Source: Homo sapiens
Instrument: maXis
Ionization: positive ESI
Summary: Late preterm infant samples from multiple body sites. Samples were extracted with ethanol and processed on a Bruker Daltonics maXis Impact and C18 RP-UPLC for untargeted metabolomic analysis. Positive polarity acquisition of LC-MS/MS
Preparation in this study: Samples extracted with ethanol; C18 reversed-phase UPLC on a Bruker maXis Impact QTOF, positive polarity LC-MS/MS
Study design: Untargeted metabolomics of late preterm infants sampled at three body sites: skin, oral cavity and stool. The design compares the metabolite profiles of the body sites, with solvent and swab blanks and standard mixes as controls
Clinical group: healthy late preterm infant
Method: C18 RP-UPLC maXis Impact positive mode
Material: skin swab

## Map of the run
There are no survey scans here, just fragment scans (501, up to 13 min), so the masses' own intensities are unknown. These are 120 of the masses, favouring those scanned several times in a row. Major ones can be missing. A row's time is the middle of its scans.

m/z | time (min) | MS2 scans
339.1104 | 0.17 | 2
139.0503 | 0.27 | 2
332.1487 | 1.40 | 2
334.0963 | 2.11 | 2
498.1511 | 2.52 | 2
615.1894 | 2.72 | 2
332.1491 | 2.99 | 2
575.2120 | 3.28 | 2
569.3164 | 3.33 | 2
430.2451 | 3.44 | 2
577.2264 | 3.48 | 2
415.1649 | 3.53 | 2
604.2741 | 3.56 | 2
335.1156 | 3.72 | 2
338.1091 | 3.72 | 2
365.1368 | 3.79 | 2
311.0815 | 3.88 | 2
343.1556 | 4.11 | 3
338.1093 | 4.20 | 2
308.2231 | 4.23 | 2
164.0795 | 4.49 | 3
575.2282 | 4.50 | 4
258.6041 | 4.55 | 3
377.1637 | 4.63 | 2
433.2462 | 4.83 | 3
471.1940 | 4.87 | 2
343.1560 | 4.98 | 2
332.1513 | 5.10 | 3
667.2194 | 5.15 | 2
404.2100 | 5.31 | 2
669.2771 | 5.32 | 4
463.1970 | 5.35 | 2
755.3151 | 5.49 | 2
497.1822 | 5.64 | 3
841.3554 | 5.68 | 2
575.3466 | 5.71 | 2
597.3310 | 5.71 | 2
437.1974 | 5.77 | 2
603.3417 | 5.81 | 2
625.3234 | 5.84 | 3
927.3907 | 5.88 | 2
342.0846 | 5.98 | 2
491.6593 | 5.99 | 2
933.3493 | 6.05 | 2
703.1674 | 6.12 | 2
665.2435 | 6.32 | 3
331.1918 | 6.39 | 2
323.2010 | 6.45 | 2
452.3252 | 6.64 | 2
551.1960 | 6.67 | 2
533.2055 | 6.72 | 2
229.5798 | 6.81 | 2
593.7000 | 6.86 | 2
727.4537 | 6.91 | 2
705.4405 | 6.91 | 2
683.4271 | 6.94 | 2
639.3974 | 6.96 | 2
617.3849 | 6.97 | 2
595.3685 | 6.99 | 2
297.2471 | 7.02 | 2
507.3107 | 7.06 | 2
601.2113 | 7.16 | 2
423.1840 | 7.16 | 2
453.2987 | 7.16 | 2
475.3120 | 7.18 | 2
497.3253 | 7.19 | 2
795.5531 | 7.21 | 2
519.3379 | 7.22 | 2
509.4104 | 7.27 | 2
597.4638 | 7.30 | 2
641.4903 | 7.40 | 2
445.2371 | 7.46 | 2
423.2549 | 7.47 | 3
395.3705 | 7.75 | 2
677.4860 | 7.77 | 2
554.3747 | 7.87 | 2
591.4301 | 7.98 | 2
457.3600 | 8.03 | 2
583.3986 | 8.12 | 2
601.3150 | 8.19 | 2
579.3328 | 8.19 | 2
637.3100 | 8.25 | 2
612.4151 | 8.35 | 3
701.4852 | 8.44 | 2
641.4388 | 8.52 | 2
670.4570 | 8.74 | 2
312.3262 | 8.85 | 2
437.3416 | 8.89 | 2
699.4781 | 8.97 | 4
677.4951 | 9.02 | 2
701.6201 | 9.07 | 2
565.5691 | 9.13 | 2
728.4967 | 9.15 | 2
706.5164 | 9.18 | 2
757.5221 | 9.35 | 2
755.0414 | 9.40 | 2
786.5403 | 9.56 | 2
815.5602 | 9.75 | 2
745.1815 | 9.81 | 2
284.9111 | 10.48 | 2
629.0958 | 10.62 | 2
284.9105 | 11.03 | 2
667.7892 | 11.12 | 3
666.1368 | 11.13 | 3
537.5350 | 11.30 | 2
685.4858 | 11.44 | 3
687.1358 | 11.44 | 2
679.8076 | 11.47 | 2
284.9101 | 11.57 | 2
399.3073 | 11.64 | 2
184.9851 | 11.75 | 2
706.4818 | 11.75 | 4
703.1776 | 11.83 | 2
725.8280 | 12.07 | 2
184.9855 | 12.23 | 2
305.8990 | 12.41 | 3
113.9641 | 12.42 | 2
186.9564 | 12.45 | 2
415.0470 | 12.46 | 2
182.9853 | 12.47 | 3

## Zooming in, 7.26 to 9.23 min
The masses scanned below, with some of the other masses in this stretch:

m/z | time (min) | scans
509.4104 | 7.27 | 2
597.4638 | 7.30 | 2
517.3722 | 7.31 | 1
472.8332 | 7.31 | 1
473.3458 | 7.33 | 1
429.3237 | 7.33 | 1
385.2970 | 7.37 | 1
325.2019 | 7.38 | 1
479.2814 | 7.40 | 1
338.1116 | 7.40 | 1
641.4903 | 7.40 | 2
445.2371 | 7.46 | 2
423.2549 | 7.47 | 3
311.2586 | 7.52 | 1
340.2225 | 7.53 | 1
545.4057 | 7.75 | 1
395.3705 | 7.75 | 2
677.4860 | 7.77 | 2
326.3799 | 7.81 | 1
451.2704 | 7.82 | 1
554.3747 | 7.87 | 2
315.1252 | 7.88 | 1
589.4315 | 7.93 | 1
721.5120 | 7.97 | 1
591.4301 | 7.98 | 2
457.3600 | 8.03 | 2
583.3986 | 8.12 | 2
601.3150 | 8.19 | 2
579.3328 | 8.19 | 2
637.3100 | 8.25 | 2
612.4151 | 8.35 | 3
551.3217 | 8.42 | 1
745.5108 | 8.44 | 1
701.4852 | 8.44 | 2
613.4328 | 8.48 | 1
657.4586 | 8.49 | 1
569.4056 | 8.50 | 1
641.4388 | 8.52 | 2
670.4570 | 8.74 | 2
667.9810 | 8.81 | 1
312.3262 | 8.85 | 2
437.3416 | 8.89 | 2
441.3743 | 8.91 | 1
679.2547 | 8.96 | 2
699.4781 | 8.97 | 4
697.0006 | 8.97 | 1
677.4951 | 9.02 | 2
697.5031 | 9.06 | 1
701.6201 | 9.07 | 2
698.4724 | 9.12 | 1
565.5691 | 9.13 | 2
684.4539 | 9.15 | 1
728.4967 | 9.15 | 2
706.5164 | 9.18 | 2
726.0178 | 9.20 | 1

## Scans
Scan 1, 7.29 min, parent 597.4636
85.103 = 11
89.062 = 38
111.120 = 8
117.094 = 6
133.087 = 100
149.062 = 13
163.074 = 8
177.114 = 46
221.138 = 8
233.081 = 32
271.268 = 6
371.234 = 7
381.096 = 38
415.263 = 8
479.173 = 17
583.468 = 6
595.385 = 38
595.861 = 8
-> Ion formula probably C31H65O10+. This scan alone may not settle the call.

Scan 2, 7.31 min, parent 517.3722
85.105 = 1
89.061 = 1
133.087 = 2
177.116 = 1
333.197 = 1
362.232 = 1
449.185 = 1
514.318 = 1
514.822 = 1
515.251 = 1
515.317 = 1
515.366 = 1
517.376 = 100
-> Tentatively Dodecylheptaglycol, CCCCCCCCCCCCOCCOCCOCCOCCOCCOCCOCCO or a related isomer (C26H54O8, [M+Na]+).

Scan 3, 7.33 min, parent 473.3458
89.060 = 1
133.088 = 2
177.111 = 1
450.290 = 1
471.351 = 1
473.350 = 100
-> Likely formula C24H50O7 ([M+Na]+, ion C24H50NaO7+). This scan alone may not settle the call. Estimated probability 0.77.
Candidates for C24H50O7 [M+Na]+, with the chance of each: Hexaethylene glycol monododecyl ether, CCCCCCCCCCCCOCCOCCOCCOCCOCCOCCO: 0.33; other: 0.67

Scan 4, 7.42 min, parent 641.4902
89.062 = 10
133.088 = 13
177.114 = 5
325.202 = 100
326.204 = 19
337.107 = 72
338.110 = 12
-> Ion formula probably C33H69O11+. This scan alone may not settle the call.

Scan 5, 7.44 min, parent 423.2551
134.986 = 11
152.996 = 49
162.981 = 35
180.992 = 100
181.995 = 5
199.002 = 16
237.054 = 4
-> Likely formula C20H39O7P ([M+H]+, ion C20H40O7P+). This scan alone may not settle the call. Estimated probability 0.74.
Peak assignments: 134.986 C3H4O4P+; 152.996 C3H6O5P+; 162.981 C4H4O5P+; 180.992 C4H6O6P+; 237.054 C8H14O6P+
Candidates for C20H39O7P [M+H]+, with the chance of each: dibutyl 2-dibutoxyphosphorylbutanedioate, CCCCOC(=O)CC(C(=O)OCCCC)P(=O)(OCCCC)OCCCC: 0.45; other: 0.55

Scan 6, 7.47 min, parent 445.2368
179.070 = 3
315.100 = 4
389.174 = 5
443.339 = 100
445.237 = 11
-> Appears at about the same time as scan 5, and together they fit one molecule, C20H39O7P, as [M+H]+ there and [M+Na]+ here. The ion is then C20H39NaO7P+.

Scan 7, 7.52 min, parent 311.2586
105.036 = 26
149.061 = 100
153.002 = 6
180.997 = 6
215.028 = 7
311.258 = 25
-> Ion formula probably C19H35O3+. This ion alone may not settle the call.

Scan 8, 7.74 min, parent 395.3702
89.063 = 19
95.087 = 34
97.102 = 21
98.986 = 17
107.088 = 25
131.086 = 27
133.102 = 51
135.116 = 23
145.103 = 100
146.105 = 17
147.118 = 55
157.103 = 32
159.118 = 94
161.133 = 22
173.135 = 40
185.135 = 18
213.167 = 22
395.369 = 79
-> Likely formula C29H50O2 ([M+H-2H2O]+, ion C29H47+). Estimated probability 0.87. Class: Steroids and steroid derivatives.
Peak assignments: 95.087 C7H11+; 97.102 C7H13+; 131.086 C10H11+; 133.102 C10H13+; 135.116 C10H15+; 145.103 C11H13+; 147.118 C11H15+; 157.103 C12H13+; 159.118 C12H15+; 161.133 C12H17+; 173.135 C13H17+; 185.135 C14H17+; 213.167 C16H21+; 395.369 C29H47+ precursor

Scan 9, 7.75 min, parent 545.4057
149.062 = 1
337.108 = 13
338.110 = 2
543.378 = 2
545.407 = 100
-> Ion formula probably C28H58NaO8+. This ion alone may not settle the call.

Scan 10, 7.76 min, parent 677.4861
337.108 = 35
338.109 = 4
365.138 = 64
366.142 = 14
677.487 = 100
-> Ion formula probably C34H70NaO11+. This ion alone may not settle the call.

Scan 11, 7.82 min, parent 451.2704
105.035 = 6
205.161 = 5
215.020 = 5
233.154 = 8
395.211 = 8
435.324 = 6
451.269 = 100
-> Ion formula probably C25H39O7+. Estimated probability 0.63.
Peak assignments: 105.035 C7H5O+; 205.161 C14H21O+; 215.020 C8H7O7+; 233.154 C15H21O2+; 395.211 C21H31O7+ loss of C4H8; 451.269 C25H39O7+ precursor
Candidates for C25H38O7 [M+H]+, with the chance of each: Laserpitin, CC=C(C)C(=O)OC1CC(C)(O)C(=O)C(OC(=O)C(C)=CC)C2(C)CCC(O)(C(C)C)C12: 0.45; other: 0.55

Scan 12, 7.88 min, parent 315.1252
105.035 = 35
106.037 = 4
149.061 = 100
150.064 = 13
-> [M+H]+ of C18H18O5; probably Diethylene glycol dibenzoate, O=C(OCCOCCOC(=O)c1ccccc1)c1ccccc1 or a near isomer. Estimated probability 0.89.
Peak assignments: 105.035 C7H5O+; 149.061 C9H9O2+
Candidates for C18H18O5 [M+H]+, with the chance of each: Diethylene glycol dibenzoate, O=C(OCCOCCOC(=O)c1ccccc1)c1ccccc1: 0.45; other: 0.55

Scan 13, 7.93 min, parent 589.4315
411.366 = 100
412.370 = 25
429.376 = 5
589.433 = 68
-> Ion formula probably C30H62NaO9+. This ion alone may not settle the call.

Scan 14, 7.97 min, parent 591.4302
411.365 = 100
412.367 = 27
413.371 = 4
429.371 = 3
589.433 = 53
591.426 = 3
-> Likely formula C35H58O7 ([M+H]+, ion C35H59O7+). This scan alone may not settle the call. Estimated probability 0.87.
Peak assignments: 411.365 C29H47O+; 591.426 C35H59O7+ precursor
Candidates for C35H58O7 [M+H]+, with the chance of each: CCC(CCC(C)C1CCC2C3C(=O)C=C4CC(OC5OC(CO)C(O)C(O)C5O)CCC4(C)C3CCC12C)C(C)C: 0.38; other: 0.62

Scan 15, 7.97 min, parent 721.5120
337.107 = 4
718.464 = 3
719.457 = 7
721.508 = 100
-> Ion formula probably C36H74NaO12+. This ion alone may not settle the call.

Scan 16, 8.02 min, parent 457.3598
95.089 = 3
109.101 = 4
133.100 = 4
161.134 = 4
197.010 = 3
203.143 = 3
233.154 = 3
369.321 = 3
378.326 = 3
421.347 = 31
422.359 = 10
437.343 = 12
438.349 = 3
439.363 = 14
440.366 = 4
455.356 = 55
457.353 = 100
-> Ion formula probably C30H47O3+. The selected precursor is its M+2 isotope peak. Estimated probability 0.57.

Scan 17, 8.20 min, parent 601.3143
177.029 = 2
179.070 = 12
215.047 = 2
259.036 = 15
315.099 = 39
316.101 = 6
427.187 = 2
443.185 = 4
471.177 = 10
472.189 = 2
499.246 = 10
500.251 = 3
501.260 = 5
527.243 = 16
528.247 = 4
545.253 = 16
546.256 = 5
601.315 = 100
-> Likely formula C28H51O10P ([M+Na]+, ion C28H51NaO10P+). This scan alone may not settle the call. Estimated probability 0.78.
Peak assignments: 177.029 C4H11NaO4P+; 427.187 C19H33NaO7P+; 471.177 C20H33NaO9P+; 527.243 C24H41NaO9P+ loss of C4H10O; 545.253 C24H43NaO10P+ loss of C4H8; 601.315 C28H51NaO10P+ precursor

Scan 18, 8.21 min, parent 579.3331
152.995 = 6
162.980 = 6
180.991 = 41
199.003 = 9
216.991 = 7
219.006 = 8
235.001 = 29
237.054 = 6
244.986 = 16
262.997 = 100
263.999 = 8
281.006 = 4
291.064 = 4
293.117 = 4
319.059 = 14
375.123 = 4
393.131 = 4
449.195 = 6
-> Comes out with scan 17, and the two masses fit one molecule, C28H51O10P, as [M+Na]+ there and [M+H]+ here. The ion is then C28H52O10P+.
Peak assignments: 152.995 C3H6O5P+; 162.980 C4H4O5P+; 180.991 C4H6O6P+; 216.991 C7H6O6P+; 244.986 C8H6O7P+; 393.131 C16H26O9P+; 449.195 C20H34O9P+
Candidates for C28H51O10P [M+H]+, with the chance of each: CCCCOC(=O)CC(C(=O)OCCCC)P(=O)(OCCCC)C(CC(=O)OCCCC)C(=O)OCCCC (in silico): 0.13; other: 0.87

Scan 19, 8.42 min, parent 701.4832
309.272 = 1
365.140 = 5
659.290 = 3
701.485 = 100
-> Ion formula probably C36H70NaO11+. This scan alone may not settle the call.

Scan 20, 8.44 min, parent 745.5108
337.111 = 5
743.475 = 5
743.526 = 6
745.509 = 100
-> Composition C38H74NaO12+; not identified further. This ion alone may not settle the call.

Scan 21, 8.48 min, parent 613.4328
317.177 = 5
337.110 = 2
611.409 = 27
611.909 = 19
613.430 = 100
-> Ion formula probably C32H62NaO9+. This ion alone may not settle the call.

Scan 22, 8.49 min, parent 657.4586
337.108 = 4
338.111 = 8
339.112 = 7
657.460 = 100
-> Composition C34H66NaO10+; not identified further. This ion alone may not settle the call.

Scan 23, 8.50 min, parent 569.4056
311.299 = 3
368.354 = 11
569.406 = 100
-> Composition C30H58NaO8+; not identified further. This ion alone may not settle the call.

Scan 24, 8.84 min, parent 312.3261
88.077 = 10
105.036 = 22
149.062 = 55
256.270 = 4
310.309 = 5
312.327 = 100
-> Composition C20H42NO+; not identified further. This scan alone may not settle the call.

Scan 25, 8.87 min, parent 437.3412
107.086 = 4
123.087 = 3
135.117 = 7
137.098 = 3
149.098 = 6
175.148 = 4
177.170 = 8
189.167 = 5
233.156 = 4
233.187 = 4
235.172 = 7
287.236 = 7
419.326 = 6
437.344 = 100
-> Ion formula probably C30H45O2+. Estimated probability 0.83.
Peak assignments: 107.086 C8H11+; 135.117 C10H15+; 137.098 C9H13O+; 149.098 C10H13O+; 175.148 C13H19+; 233.156 C15H21O2+; 235.172 C15H23O2+; 287.236 C20H31O+; 437.344 C30H45O2+ precursor

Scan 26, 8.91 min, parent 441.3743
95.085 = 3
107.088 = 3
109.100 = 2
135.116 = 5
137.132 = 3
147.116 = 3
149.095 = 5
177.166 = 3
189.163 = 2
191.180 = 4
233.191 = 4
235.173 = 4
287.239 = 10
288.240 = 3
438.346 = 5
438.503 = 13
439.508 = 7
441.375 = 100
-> Likely formula C30H48O2 ([M+H]+, ion C30H49O2+). This scan alone may not settle the call. Estimated probability 0.71.
Peak assignments: 95.085 C7H11+; 109.100 C8H13+; 135.116 C10H15+; 137.132 C10H17+; 147.116 C11H15+; 149.095 C10H13O+; 177.166 C13H21+; 189.163 C14H21+; 191.180 C14H23+; 233.191 C16H25O+; 287.239 C20H31O+; 441.375 C30H49O2+ precursor
Candidates for C30H48O2 [M+H]+, with the chance of each: 11-oxo-alpha-amyrin, CC1CCC2(C)CCC3(C)C(=CC(=O)C4C5(C)CCC(O)C(C)(C)C5CCC43C)C2C1C: 0.12; 11-oxo-beta-amyrin, CC1(C)CCC2(C)CCC3(C)C(=CC(=O)C4C5(C)CCC(O)C(C)(C)C5CCC43C)C2C1: 0.10; other: 0.78

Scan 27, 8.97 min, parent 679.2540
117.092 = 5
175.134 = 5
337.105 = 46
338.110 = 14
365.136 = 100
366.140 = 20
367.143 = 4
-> Ranked ion formulas (unconfirmed): C40H39O10+ 0.29. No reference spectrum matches.

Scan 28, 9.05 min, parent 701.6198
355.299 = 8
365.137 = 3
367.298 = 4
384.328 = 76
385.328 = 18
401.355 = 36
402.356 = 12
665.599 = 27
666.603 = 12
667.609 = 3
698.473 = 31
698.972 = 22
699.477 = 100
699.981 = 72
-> Ion formula probably C44H81N2O4+. Much of the strong signal is not assigned to this ion.

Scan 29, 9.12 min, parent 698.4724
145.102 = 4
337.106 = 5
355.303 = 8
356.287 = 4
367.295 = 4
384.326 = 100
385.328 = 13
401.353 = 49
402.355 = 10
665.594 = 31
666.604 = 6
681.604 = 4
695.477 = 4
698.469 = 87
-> Probably PC 30:4, C38H68NO8P, as [M+H]+. This scan alone may not settle the call. Estimated probability 0.71.
Peak assignments: 145.102 C11H13+; 355.303 C25H39O+; 367.295 C19H44O4P+; 384.326 C26H42NO+; 698.469 C38H69NO8P+ precursor

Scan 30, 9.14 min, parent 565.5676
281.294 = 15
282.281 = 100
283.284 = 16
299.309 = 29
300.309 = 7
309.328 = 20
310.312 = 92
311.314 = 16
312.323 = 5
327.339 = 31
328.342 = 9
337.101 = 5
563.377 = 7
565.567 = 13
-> [M+H]+ of C36H72N2O2; probably N-[2-(hexadecanoylamino)ethyl]octadecanamide, CCCCCCCCCCCCCCCCCC(=O)NCCNC(=O)CCCCCCCCCCCCCCC or a near isomer. Estimated probability 0.73.
Peak assignments: 281.294 C18H37N2+; 282.281 C18H36NO+; 299.309 C18H39N2O+; 309.328 C20H41N2+; 310.312 C20H40NO+; 312.323 C20H42NO+; 327.339 C20H43N2O+; 565.567 C36H73N2O2+ precursor

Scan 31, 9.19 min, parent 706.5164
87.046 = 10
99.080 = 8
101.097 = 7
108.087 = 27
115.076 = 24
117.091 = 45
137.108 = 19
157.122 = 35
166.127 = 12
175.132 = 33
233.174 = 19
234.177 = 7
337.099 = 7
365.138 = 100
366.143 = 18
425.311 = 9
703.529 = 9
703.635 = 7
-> Fragments with one fitting formula: 137.108 C8H13N2+, 87.046 C4H7O2+. No confident formula. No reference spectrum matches.

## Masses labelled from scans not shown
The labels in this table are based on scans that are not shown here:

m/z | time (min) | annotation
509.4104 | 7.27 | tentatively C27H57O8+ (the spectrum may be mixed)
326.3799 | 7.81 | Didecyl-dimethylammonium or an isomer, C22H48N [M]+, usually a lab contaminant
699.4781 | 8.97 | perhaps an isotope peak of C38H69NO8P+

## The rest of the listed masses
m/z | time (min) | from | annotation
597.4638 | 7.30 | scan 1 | tentatively C31H65O10+
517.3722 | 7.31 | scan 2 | tentatively Dodecylheptaglycol or an isomer, C26H54O8 [M+Na]+, usually a lab contaminant
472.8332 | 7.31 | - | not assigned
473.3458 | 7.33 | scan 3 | probably C24H50O7 [M+Na]+
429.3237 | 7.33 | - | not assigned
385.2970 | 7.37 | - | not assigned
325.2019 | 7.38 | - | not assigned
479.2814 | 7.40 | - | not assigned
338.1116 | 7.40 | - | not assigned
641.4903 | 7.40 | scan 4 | tentatively C33H69O11+
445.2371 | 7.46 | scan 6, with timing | probably [M+Na]+ of the molecule that gives 423.2549 (C20H39O7P)
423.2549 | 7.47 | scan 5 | probably C20H39O7P [M+H]+
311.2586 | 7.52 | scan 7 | tentatively C19H35O3+
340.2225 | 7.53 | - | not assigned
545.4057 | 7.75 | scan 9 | tentatively C28H58NaO8+
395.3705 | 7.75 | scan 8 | probably C29H50O2 [M+H-2H2O]+
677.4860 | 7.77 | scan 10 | tentatively C34H70NaO11+
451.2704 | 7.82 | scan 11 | tentatively C25H39O7+
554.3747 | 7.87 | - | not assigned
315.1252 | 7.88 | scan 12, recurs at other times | likely Diethylene glycol dibenzoate or an isomer, C18H18O5 [M+H]+, usually a lab contaminant (perhaps background, or a peak's tail)
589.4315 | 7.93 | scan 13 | tentatively C30H62NaO9+
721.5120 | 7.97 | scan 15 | tentatively C36H74NaO12+
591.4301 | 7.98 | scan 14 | probably C35H58O7 [M+H]+
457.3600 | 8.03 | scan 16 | perhaps an isotope peak of C30H47O3+
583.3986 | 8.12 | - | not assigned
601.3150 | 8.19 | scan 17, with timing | probably [M+Na]+ of the molecule that gives 579.3328 (C28H51O10P)
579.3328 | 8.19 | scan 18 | probably C28H51O10P [M+H]+
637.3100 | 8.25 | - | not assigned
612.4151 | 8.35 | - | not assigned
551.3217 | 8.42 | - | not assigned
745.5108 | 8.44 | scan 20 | probably C38H74NaO12+
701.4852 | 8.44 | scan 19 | tentatively C36H70NaO11+
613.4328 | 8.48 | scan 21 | tentatively C32H62NaO9+
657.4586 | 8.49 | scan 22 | probably C34H66NaO10+
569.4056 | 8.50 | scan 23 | probably C30H58NaO8+
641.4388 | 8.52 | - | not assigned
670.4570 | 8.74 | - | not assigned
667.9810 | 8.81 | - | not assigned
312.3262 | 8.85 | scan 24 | probably C20H42NO+
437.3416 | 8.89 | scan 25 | tentatively C30H45O2+
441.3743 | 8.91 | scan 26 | probably C30H48O2 [M+H]+
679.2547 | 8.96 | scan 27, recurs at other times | not assigned (perhaps background, or a peak's tail)
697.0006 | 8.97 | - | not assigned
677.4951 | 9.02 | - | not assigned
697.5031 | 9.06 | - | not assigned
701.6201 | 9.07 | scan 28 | tentatively C44H81N2O4+ (the spectrum may be mixed)
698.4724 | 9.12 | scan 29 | likely PC 30:4, C38H68NO8P [M+H]+
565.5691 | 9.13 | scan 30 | likely N-[2-(hexadecanoylamino)ethyl]octadecanamide or an isomer, C36H72N2O2 [M+H]+, usually a lab contaminant
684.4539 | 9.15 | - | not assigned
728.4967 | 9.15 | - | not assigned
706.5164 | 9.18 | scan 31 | not assigned
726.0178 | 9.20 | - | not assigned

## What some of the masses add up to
- At 7.47 min, 2 masses probably come from one molecule, C20H39O7P: 423.2549 [M+H]+ and 445.2371 [M+Na]+.
- At 8.19 min, 2 masses probably come from one molecule, C28H51O10P: 579.3328 [M+H]+ and 601.3150 [M+Na]+.